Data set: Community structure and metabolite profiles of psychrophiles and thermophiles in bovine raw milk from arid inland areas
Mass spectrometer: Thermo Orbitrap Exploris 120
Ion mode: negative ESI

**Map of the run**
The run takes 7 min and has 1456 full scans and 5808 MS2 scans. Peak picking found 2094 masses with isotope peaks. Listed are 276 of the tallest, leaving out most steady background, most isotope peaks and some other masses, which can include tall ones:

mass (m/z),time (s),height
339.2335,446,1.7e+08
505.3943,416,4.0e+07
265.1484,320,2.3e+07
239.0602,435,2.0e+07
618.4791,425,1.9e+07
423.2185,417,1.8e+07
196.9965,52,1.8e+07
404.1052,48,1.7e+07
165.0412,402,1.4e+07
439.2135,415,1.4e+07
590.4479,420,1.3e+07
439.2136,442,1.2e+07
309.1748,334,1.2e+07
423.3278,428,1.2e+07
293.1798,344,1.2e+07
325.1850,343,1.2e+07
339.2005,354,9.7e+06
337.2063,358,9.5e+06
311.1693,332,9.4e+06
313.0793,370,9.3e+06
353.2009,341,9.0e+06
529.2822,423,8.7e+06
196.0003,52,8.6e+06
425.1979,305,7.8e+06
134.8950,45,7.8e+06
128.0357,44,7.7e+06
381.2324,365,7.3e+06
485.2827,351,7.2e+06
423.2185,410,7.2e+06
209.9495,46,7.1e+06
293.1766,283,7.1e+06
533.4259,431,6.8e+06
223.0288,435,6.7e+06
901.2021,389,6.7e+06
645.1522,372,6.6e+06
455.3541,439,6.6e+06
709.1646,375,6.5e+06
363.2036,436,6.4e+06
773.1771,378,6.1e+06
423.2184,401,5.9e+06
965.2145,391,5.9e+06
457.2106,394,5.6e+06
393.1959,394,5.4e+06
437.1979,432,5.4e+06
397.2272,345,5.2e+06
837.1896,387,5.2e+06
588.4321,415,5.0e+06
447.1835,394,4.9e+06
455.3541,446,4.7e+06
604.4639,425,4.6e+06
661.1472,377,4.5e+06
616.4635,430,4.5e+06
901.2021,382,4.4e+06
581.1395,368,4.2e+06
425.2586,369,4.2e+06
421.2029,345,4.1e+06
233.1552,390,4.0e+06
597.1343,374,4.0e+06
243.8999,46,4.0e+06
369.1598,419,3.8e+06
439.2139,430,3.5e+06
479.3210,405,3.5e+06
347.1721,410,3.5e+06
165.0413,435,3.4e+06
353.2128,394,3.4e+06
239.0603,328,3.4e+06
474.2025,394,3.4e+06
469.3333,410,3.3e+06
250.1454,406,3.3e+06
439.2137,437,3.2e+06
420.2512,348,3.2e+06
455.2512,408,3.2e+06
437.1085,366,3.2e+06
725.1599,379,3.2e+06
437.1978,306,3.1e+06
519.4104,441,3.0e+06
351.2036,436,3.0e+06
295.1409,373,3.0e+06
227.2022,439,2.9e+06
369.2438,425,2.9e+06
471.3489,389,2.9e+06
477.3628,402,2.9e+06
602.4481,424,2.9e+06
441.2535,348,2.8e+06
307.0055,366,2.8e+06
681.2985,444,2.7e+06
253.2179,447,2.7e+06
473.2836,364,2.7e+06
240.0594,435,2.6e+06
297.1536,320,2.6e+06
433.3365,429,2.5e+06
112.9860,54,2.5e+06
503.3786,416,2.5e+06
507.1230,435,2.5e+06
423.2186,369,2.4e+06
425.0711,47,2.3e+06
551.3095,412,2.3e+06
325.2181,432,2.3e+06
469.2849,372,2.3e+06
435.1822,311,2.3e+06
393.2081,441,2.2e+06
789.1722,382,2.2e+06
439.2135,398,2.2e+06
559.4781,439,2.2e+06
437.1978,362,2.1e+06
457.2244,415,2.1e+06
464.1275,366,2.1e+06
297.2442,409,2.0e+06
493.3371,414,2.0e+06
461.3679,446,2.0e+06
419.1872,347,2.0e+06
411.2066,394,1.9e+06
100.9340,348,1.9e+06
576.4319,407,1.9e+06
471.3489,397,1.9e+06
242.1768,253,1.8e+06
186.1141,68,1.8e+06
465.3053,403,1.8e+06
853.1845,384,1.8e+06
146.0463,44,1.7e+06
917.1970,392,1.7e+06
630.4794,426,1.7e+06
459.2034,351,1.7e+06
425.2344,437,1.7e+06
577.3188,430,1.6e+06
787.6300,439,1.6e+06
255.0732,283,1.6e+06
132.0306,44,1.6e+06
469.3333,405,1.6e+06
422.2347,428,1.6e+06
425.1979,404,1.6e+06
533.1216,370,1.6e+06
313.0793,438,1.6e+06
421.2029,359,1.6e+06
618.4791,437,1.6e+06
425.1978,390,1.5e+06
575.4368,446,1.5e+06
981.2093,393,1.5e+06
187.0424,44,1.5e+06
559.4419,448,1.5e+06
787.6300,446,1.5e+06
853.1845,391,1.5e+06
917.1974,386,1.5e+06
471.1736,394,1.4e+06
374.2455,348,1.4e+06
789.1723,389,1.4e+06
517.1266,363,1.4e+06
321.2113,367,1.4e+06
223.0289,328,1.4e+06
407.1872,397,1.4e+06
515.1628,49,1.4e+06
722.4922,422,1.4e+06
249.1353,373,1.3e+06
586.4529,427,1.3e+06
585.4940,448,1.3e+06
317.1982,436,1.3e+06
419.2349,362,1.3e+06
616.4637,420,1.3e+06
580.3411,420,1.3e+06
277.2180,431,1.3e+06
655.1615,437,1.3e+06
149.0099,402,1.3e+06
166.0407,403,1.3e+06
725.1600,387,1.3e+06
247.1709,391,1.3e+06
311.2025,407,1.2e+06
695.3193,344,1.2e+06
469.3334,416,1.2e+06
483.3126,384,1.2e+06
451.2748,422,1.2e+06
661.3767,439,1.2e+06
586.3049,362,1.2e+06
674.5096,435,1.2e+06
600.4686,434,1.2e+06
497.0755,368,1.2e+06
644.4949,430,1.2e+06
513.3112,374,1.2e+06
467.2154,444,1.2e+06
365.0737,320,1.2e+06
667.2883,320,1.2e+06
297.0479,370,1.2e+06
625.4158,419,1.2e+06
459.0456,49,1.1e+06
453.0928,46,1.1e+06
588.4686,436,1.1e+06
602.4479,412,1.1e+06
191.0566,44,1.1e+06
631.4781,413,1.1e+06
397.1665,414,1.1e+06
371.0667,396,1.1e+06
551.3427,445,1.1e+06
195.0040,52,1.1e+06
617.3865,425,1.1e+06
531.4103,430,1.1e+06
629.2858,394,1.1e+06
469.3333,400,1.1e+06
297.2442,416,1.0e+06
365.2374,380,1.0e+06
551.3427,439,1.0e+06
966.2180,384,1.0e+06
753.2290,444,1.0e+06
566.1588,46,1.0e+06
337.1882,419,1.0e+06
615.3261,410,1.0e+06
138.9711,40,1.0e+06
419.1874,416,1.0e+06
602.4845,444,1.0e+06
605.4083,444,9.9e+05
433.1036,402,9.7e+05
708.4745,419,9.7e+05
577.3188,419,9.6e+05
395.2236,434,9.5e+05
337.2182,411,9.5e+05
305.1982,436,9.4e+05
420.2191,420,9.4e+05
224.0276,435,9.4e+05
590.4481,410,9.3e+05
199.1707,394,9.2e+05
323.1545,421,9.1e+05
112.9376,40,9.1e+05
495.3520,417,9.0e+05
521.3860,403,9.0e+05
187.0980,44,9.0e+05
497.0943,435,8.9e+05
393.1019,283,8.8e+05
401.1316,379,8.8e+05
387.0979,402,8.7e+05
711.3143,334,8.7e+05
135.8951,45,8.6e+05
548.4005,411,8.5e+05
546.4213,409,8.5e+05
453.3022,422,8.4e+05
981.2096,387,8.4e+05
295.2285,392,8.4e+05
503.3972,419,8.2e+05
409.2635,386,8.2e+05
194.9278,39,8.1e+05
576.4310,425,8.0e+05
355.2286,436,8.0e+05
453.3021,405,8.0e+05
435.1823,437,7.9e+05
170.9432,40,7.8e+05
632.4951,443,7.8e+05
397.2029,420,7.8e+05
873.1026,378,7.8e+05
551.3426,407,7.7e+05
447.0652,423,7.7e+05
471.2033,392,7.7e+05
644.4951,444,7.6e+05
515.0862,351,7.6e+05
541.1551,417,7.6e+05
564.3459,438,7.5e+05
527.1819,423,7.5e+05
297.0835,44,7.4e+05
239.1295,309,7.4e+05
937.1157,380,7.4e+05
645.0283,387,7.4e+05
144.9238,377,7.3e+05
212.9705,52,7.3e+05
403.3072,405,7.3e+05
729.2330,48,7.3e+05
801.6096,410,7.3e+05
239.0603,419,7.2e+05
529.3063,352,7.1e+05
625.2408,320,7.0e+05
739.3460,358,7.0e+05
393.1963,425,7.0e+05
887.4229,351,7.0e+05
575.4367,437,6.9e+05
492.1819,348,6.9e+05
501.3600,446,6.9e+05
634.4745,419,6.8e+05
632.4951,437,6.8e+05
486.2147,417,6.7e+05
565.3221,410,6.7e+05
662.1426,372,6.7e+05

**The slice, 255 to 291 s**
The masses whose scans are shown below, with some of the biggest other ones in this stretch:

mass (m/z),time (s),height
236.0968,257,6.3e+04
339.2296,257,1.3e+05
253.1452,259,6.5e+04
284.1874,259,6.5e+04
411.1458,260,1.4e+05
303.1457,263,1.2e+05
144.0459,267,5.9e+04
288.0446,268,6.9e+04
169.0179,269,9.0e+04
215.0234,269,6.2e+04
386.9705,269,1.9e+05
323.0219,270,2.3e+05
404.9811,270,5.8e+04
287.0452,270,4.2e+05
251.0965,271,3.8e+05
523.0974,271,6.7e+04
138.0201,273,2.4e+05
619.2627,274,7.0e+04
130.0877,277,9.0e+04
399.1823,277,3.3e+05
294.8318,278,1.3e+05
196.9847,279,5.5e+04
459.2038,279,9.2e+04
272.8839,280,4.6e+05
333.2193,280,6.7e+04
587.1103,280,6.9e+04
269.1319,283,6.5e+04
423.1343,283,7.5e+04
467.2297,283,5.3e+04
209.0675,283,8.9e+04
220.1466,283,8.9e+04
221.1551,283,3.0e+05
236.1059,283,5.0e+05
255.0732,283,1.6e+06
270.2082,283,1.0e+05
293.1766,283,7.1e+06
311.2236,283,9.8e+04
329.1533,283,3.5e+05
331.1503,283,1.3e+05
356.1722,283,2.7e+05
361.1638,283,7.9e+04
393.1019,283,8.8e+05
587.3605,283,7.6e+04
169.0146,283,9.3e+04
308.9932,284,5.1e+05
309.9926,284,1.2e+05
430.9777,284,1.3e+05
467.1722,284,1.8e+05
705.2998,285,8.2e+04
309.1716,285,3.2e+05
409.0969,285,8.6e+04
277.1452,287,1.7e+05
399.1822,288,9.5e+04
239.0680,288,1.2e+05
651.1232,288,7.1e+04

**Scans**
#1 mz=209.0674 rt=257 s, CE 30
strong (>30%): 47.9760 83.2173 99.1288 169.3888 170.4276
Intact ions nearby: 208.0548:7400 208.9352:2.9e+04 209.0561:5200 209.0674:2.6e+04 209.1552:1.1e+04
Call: Best ion formula, uncertain: C7H13O7-. This ion alone may not settle the call. Much of the strong signal is not assigned to this ion. The spectrum may be mixed.

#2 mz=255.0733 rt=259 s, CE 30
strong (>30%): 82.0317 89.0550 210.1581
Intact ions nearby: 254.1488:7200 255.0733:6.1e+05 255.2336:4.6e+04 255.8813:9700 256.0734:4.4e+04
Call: Best ion formula, uncertain: C8H15O9-. This ion alone may not settle the call.

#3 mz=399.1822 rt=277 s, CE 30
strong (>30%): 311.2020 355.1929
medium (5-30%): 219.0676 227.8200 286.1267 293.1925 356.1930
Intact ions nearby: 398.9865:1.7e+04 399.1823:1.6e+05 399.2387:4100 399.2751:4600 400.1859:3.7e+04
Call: Likely formula C23H28O6 ([M-H]-, ion C23H27O6-).
Fragment ions: m/z 355.1929 C22H27O4- loss of CO2; m/z 311.2020 C21H27O2- loss of C2O4; m/z 293.1925 C21H25O-; m/z 219.0676 C12H11O4-
Chance of each structure for C23H28O6 [M-H]-: CC12CCC(=O)C=C1CC(C(=O)O)C1C3CCC4(CCC(=O)O4)C3(C)CC3OC312: 0.46; other: 0.54

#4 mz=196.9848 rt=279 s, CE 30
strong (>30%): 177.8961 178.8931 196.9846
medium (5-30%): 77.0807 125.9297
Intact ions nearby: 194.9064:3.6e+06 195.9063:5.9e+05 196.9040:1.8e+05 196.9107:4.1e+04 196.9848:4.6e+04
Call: Reads as inorganic or metal-containing ion. The spectrum may be mixed.

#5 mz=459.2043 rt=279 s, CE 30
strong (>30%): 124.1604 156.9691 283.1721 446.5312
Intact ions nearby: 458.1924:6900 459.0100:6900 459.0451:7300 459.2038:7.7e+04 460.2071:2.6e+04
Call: Best ion formula, uncertain: C25H31O8-. Much of the strong signal is not assigned to this ion.

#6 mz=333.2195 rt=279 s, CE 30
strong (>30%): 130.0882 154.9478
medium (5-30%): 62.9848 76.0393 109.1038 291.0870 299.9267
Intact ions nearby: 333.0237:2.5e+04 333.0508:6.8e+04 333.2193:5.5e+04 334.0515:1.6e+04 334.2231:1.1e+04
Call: Best ion formula, uncertain: C19H29N2O3-. Much of the strong signal is not assigned to this ion. The spectrum may be mixed.

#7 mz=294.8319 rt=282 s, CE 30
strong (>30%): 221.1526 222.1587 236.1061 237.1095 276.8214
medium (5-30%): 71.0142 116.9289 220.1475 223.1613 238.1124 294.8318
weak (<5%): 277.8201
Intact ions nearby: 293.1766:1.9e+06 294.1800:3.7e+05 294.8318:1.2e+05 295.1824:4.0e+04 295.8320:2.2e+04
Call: Reads as inorganic or metal-containing ion. This scan alone may not settle the call. The spectrum may be mixed.

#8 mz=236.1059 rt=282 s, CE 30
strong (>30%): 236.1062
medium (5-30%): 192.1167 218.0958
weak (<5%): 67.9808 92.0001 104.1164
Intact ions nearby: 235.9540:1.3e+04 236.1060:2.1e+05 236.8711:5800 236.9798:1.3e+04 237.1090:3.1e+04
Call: Losses from the precursor: H2O to 218.0958, CO2 to 192.1167. No formula scored well. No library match.

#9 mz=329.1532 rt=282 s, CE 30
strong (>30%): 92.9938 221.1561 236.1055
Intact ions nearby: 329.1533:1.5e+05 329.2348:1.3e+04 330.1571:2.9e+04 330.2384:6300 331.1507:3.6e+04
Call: Best ion formula, uncertain: C17H26ClO4-.

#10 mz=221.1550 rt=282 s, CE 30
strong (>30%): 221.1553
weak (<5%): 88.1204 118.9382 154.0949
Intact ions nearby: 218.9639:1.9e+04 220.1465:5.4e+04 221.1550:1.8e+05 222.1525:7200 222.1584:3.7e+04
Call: Best ion formula, uncertain: C14H21O2-. Possibly formed in the source.

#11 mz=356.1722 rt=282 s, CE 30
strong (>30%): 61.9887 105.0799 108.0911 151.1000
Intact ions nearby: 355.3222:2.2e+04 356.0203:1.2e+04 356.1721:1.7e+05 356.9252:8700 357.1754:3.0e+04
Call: Appears at about the same time as scan 9, and the two masses fit one molecule, C17H26O4, as [M+Cl]- there and [M+NO3]- here. So this ion is probably C17H26NO7-.
Fragment ions: m/z 151.1000 C9H13NO-•

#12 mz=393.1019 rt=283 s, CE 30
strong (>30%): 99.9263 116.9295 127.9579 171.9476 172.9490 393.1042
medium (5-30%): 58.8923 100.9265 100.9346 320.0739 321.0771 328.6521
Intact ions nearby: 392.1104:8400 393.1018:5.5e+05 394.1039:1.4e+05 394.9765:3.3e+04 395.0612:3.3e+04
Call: Reads as metal adduct ion.

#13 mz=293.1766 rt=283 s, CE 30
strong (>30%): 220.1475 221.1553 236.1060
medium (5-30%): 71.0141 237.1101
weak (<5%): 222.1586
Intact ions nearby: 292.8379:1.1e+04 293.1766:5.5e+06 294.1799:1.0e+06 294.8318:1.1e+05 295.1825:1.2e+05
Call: Elutes with scan 9, and together they fit one molecule, C17H26O4, as [M+Cl]- there and [M-H]- here. Tentatively CC(C)(C)C1=CC(O)(CCC(=O)O)C=C(C(C)(C)C)C1=O or a related isomer (C17H26O4, [M-H]-). Likely class: Prenol lipids.
Fragment ions: m/z 236.1060 C13H16O4-•; m/z 221.1553 C14H21O2- loss of C3H4O2; m/z 220.1475 C14H20O2-•; m/z 71.0141 C3H3O2-
Chance of each structure for C17H26O4 [M-H]-: CC(C)(C)C1=CC(O)(CCC(=O)O)C=C(C(C)(C)C)C1=O: 0.34; 2-(3,5-ditert-butyl-4-hydroxyphenoxy)propanoic acid, CC(Oc1cc(C(C)(C)C)c(O)c(C(C)(C)C)c1)C(=O)O: 0.10; other: 0.56

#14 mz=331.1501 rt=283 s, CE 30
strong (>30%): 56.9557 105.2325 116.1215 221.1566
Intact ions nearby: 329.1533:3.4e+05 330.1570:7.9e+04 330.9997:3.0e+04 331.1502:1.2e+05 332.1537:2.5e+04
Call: Best ion formula, uncertain: C17H26ClO4-. What was isolated is the M+2 isotope of that ion.

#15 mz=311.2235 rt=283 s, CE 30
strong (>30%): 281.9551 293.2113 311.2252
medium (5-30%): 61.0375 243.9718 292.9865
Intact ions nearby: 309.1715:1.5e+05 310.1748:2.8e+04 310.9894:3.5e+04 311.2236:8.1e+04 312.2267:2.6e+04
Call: Likely formula C18H32O4 ([M-H]-, ion C18H31O4-).

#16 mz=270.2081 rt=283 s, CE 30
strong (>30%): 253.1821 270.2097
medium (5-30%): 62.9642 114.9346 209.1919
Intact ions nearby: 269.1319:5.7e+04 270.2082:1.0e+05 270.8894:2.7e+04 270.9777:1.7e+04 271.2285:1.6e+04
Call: Composition C15H28NO3-; not identified further.
Fragment ions: m/z 270.2097 precursor; m/z 253.1821 C15H25O3- loss of NH3; m/z 209.1919 C14H25O- loss of CH3NO2
Chance of each structure for C15H29NO3 [M-H]-: 6-(nonanoylamino)hexanoic acid, CCCCCCCCC(=O)NCCCCCC(=O)O: 0.10; 2-amino-7-oxopentadecanoic acid, CCCCCCCCC(=O)CCCCC(N)C(=O)O: 0.04; 2-amino-4-oxopentadecanoic acid, CCCCCCCCCCCC(=O)CC(N)C(=O)O: 0.03; other: 0.83

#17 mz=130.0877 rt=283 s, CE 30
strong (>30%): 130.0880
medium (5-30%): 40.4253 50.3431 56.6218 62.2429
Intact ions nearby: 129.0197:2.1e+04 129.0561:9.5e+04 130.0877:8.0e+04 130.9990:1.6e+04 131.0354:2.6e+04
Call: Composition C6H12NO2-; not identified further. This scan alone may not settle the call.

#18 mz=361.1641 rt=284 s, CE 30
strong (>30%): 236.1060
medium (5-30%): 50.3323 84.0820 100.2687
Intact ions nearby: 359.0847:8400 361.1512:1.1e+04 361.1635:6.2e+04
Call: Comes out with scan 13, and together they fit one molecule, C17H26O4, as [M-H]- there and [M-H+HCOONa]- here. That would make the ion C18H26NaO6-.
Fragment ions: m/z 236.1060 C13H16O4-•

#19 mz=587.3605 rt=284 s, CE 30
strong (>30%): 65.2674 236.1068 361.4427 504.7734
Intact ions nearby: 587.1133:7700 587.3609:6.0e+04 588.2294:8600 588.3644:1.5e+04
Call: Elutes with scan 13, and the two masses fit one molecule, C17H26O4, as [M-H]- there and [2M-H]- here. So this ion is probably C34H51O8-.

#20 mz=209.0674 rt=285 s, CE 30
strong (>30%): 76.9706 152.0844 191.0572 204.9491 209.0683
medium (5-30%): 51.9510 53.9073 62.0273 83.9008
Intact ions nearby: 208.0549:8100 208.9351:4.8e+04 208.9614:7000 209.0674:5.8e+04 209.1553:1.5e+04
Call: Best ion formula, uncertain: C7H13O7-. This scan alone may not settle the call. Much of the strong signal is not assigned to this ion. The spectrum may be mixed.

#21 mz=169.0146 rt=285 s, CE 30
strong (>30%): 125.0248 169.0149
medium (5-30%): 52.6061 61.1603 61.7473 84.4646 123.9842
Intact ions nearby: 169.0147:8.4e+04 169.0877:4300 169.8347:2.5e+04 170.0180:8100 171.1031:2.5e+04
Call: Likely formula C7H6O5 ([M-H]-, ion C7H5O5-). This scan alone may not settle the call.
Fragment ions: m/z 169.0149 precursor; m/z 125.0248 C6H5O3- loss of CO2

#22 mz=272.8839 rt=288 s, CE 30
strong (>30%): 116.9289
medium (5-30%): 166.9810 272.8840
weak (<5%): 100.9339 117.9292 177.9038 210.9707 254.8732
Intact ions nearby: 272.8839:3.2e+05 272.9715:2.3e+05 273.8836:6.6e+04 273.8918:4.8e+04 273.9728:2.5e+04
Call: Reads as inorganic or metal-containing ion.

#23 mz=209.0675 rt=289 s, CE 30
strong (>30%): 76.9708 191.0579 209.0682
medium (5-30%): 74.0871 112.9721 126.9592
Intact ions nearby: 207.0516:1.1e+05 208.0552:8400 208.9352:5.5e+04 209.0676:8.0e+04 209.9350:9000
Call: Best ion formula, uncertain: C7H13O7-. This scan alone may not settle the call.

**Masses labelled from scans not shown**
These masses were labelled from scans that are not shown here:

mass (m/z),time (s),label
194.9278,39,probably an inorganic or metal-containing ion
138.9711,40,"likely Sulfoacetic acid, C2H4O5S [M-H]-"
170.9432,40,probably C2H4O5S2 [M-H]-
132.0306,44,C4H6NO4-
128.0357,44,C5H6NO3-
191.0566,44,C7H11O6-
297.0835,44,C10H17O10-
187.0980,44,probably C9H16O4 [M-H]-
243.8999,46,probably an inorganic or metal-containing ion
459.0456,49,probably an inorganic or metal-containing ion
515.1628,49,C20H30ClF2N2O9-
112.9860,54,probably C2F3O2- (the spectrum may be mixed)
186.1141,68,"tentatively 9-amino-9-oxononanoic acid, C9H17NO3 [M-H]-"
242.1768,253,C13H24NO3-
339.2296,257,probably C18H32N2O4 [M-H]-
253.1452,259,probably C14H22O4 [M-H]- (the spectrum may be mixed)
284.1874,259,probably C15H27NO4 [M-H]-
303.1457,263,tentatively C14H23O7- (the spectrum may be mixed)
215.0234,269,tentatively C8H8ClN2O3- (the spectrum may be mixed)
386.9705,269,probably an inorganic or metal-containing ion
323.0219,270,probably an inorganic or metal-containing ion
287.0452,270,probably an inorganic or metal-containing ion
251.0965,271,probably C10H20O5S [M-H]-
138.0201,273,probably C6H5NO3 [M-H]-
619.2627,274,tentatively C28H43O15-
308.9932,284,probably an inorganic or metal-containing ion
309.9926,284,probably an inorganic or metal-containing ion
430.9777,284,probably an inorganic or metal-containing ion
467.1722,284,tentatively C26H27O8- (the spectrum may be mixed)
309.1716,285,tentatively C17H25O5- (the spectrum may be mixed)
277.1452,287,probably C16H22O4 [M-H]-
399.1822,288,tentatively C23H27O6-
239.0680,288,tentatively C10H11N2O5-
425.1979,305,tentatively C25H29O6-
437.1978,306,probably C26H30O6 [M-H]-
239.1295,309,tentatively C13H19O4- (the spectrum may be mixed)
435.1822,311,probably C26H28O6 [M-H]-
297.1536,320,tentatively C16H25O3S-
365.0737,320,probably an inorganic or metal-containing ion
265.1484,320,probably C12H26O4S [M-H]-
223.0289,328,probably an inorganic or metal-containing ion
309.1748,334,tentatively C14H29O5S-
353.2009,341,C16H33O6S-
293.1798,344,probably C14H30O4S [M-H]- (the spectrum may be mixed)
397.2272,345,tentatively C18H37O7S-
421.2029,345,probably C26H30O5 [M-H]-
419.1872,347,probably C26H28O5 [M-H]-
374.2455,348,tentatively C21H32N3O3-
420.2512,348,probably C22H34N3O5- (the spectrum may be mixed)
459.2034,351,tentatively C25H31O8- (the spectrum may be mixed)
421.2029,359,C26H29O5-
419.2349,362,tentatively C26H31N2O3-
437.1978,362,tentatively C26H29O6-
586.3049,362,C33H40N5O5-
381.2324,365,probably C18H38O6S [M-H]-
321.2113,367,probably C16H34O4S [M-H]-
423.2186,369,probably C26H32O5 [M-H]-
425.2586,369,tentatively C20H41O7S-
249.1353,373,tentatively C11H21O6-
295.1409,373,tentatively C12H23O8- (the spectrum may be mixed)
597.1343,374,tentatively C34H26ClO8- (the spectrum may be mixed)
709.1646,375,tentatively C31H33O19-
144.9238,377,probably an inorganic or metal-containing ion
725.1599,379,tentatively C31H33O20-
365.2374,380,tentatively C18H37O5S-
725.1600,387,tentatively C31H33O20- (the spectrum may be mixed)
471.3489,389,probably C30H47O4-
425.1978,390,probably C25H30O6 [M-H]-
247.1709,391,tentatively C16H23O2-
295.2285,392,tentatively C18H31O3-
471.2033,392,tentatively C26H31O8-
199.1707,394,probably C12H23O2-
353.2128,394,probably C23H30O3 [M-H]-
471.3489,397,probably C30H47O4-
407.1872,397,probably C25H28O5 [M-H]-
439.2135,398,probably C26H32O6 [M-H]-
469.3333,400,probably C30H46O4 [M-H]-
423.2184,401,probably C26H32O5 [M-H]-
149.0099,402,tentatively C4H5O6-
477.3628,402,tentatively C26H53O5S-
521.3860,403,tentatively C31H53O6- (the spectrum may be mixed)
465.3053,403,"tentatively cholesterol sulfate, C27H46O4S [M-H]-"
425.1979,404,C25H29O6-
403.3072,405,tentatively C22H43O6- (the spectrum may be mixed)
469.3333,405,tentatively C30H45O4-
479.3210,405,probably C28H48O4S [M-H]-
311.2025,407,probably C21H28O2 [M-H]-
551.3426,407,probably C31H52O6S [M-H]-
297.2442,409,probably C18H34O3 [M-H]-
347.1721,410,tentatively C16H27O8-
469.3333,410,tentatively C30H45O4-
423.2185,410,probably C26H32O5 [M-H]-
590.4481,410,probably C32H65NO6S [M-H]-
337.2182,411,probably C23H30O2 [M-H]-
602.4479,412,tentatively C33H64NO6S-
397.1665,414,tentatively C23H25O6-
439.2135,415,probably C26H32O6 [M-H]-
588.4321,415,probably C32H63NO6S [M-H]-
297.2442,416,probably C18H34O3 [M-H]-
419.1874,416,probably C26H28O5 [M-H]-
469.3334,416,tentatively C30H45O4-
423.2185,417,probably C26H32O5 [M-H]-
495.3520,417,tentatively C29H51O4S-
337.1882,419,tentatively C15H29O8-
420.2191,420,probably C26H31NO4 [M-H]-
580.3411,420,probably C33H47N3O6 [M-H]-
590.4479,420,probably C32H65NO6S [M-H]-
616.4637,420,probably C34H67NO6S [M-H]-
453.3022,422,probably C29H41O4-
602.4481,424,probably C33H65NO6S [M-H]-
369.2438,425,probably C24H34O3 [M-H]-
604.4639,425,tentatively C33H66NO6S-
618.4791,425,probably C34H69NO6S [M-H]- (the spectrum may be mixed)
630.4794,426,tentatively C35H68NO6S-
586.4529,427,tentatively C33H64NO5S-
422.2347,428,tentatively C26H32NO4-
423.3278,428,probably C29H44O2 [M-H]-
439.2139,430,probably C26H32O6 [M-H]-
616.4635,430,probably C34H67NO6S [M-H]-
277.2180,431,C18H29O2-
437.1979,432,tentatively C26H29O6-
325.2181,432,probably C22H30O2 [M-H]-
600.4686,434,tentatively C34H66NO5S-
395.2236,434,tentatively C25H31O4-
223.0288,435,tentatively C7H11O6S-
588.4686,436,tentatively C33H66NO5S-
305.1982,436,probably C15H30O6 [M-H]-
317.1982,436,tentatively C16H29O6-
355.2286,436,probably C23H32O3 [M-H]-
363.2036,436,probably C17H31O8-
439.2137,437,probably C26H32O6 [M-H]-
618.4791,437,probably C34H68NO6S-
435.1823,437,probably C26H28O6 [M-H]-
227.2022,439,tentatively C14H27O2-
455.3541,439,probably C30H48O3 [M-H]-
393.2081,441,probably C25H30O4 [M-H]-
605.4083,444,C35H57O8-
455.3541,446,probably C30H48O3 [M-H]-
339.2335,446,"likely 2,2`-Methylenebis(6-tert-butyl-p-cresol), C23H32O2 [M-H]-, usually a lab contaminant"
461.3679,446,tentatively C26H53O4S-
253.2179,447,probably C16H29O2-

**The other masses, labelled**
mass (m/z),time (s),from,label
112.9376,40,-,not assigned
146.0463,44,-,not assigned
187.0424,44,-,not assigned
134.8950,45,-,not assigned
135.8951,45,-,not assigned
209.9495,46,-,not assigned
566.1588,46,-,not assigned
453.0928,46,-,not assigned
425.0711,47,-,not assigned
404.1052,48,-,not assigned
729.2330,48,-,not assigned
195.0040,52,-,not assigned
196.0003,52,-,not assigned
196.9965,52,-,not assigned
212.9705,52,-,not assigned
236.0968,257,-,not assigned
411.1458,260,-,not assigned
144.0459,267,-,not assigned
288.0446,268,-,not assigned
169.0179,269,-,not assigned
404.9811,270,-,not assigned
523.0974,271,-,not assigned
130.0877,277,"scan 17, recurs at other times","probably C6H12NO2- (perhaps background, or a peak's tail)"
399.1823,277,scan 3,probably C23H28O6 [M-H]-
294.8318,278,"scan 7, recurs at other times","probably an inorganic or metal-containing ion (perhaps background, or a peak's tail)"
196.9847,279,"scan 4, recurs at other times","probably an inorganic or metal-containing ion (perhaps background, or a peak's tail)"
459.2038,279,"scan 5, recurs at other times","tentatively C25H31O8- (the spectrum may be mixed) (perhaps background, or a peak's tail)"
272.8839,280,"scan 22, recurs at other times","probably an inorganic or metal-containing ion (perhaps background, or a peak's tail)"
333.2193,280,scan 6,tentatively C19H29N2O3- (the spectrum may be mixed)
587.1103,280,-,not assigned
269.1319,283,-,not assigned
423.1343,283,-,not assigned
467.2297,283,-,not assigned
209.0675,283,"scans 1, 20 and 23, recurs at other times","tentatively C7H13O7- (the spectrum may be mixed) (perhaps background, or a peak's tail)"
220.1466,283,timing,"probably an in-source fragment of the molecule that gives 293.1766 (tentatively CC(C)(C)C1=CC(O)(CCC(=O)O)C=C(C(C)(C)C)C1=O or an isomer), usually a lab contaminant"
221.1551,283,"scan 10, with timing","C14H21O2-, probably an in-source fragment of the molecule that gives 293.1766 (tentatively CC(C)(C)C1=CC(O)(CCC(=O)O)C=C(C(C)(C)C)C1=O or an isomer), usually a lab contaminant"
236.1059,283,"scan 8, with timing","probably an in-source fragment of the molecule that gives 293.1766 (tentatively CC(C)(C)C1=CC(O)(CCC(=O)O)C=C(C(C)(C)C)C1=O or an isomer), usually a lab contaminant"
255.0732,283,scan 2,tentatively C8H15O9-
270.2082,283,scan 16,C15H28NO3-
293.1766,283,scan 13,"tentatively CC(C)(C)C1=CC(O)(CCC(=O)O)C=C(C(C)(C)C)C1=O or an isomer, C17H26O4 [M-H]-, usually a lab contaminant"
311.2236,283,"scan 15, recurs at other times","probably C18H32O4 [M-H]- (perhaps background, or a peak's tail)"
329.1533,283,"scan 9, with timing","probably [M+Cl]- of the molecule that gives 293.1766 (tentatively CC(C)(C)C1=CC(O)(CCC(=O)O)C=C(C(C)(C)C)C1=O or an isomer), usually a lab contaminant"
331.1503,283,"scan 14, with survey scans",probably an isotope peak of 329.1533
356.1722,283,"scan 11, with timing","probably [M+NO3]- of the molecule that gives 293.1766 (tentatively CC(C)(C)C1=CC(O)(CCC(=O)O)C=C(C(C)(C)C)C1=O or an isomer), usually a lab contaminant"
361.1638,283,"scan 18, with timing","probably [M-H+HCOONa]- of the molecule that gives 293.1766 (tentatively CC(C)(C)C1=CC(O)(CCC(=O)O)C=C(C(C)(C)C)C1=O or an isomer), usually a lab contaminant"
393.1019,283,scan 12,probably a metal adduct ion
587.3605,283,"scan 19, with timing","probably [2M-H]- of the molecule that gives 293.1766 (tentatively CC(C)(C)C1=CC(O)(CCC(=O)O)C=C(C(C)(C)C)C1=O or an isomer), usually a lab contaminant"
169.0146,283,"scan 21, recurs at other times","probably C7H6O5 [M-H]- (perhaps background, or a peak's tail)"
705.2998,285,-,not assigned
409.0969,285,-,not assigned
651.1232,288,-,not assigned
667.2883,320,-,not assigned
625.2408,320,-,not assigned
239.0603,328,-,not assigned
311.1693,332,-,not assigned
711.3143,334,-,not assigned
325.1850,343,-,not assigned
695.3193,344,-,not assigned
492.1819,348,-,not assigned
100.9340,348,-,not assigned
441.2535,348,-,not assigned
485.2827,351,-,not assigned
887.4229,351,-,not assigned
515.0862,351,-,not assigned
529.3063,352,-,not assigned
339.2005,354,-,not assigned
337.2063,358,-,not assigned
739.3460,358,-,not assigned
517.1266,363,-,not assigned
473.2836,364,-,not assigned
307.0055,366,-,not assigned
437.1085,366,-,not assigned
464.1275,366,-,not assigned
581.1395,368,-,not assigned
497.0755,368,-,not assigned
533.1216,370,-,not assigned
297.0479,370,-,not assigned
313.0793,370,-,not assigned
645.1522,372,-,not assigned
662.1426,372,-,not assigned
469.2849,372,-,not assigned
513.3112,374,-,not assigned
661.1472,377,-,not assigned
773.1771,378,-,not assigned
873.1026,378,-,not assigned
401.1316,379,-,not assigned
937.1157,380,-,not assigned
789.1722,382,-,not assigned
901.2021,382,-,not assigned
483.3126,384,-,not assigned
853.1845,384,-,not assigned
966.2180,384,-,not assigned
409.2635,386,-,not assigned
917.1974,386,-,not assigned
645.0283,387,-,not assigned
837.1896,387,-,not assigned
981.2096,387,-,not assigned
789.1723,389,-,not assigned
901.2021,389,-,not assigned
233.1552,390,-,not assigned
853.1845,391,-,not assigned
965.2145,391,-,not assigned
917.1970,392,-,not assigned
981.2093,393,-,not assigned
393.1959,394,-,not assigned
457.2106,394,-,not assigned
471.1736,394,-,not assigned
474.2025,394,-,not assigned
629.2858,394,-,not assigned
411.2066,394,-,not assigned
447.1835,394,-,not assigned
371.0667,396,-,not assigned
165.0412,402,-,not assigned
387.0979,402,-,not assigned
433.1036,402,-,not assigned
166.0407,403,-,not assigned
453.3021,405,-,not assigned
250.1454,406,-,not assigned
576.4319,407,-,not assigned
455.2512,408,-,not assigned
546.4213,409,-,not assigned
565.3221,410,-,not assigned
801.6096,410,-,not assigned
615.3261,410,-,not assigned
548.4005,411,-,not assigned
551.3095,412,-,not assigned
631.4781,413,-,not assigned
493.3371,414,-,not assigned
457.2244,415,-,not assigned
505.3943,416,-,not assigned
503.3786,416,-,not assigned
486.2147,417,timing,probably [M+NO3]- of the molecule that gives 423.2185 (C26H32O5)
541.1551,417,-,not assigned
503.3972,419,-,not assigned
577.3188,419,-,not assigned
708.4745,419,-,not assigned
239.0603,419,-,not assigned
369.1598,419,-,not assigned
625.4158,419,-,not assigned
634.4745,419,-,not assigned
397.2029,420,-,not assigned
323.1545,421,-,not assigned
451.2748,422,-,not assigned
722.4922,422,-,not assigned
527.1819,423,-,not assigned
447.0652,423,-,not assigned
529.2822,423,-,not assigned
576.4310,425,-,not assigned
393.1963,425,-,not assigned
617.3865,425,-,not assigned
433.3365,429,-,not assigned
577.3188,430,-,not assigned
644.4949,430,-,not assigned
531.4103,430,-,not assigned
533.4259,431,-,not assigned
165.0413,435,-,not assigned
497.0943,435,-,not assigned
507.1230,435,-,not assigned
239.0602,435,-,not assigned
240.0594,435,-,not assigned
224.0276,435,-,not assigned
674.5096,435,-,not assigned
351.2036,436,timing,probably [M+HCOO]- of the molecule that gives 305.1982 (C15H30O6)
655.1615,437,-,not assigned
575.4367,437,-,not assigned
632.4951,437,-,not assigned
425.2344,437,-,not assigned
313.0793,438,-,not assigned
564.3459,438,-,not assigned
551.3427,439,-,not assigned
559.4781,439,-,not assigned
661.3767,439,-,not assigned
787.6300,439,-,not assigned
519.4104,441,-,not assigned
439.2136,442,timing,probably [M+HCOO]- of the molecule that gives 393.2081 (C25H30O4)
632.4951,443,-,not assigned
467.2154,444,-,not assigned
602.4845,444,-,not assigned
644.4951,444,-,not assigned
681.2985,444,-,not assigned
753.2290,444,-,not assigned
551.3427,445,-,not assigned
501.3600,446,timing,probably [M+HCOO]- of the molecule that gives 455.3541 (C30H48O3)
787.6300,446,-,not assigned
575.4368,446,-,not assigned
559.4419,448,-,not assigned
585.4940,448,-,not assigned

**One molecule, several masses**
- At 283 s, 8 masses probably come from one molecule, tentatively CC(C)(C)C1=CC(O)(CCC(=O)O)C=C(C(C)(C)C)C1=O or an isomer (C17H26O4), usually a lab contaminant: 293.1766 [M-H]-, 329.1533 [M+Cl]-, 356.1722 [M+NO3]-, 361.1638 [M-H+HCOONa]-, 587.3605 [2M-H]-, 220.1466 fragment, 221.1551 fragment and 236.1059 fragment.
- At 417 s, 2 masses probably come from one molecule, C26H32O5: 423.2185 [M-H]- and 486.2147 [M+NO3]-.
- At 436 s, 2 masses probably come from one molecule, C15H30O6: 305.1982 [M-H]- and 351.2036 [M+HCOO]-.
- At 441 s, 2 masses probably come from one molecule, C25H30O4: 393.2081 [M-H]- and 439.2136 [M+HCOO]-.
- At 446 s, 2 masses probably come from one molecule, C30H48O3: 455.3541 [M-H]- and 501.3600 [M+HCOO]-.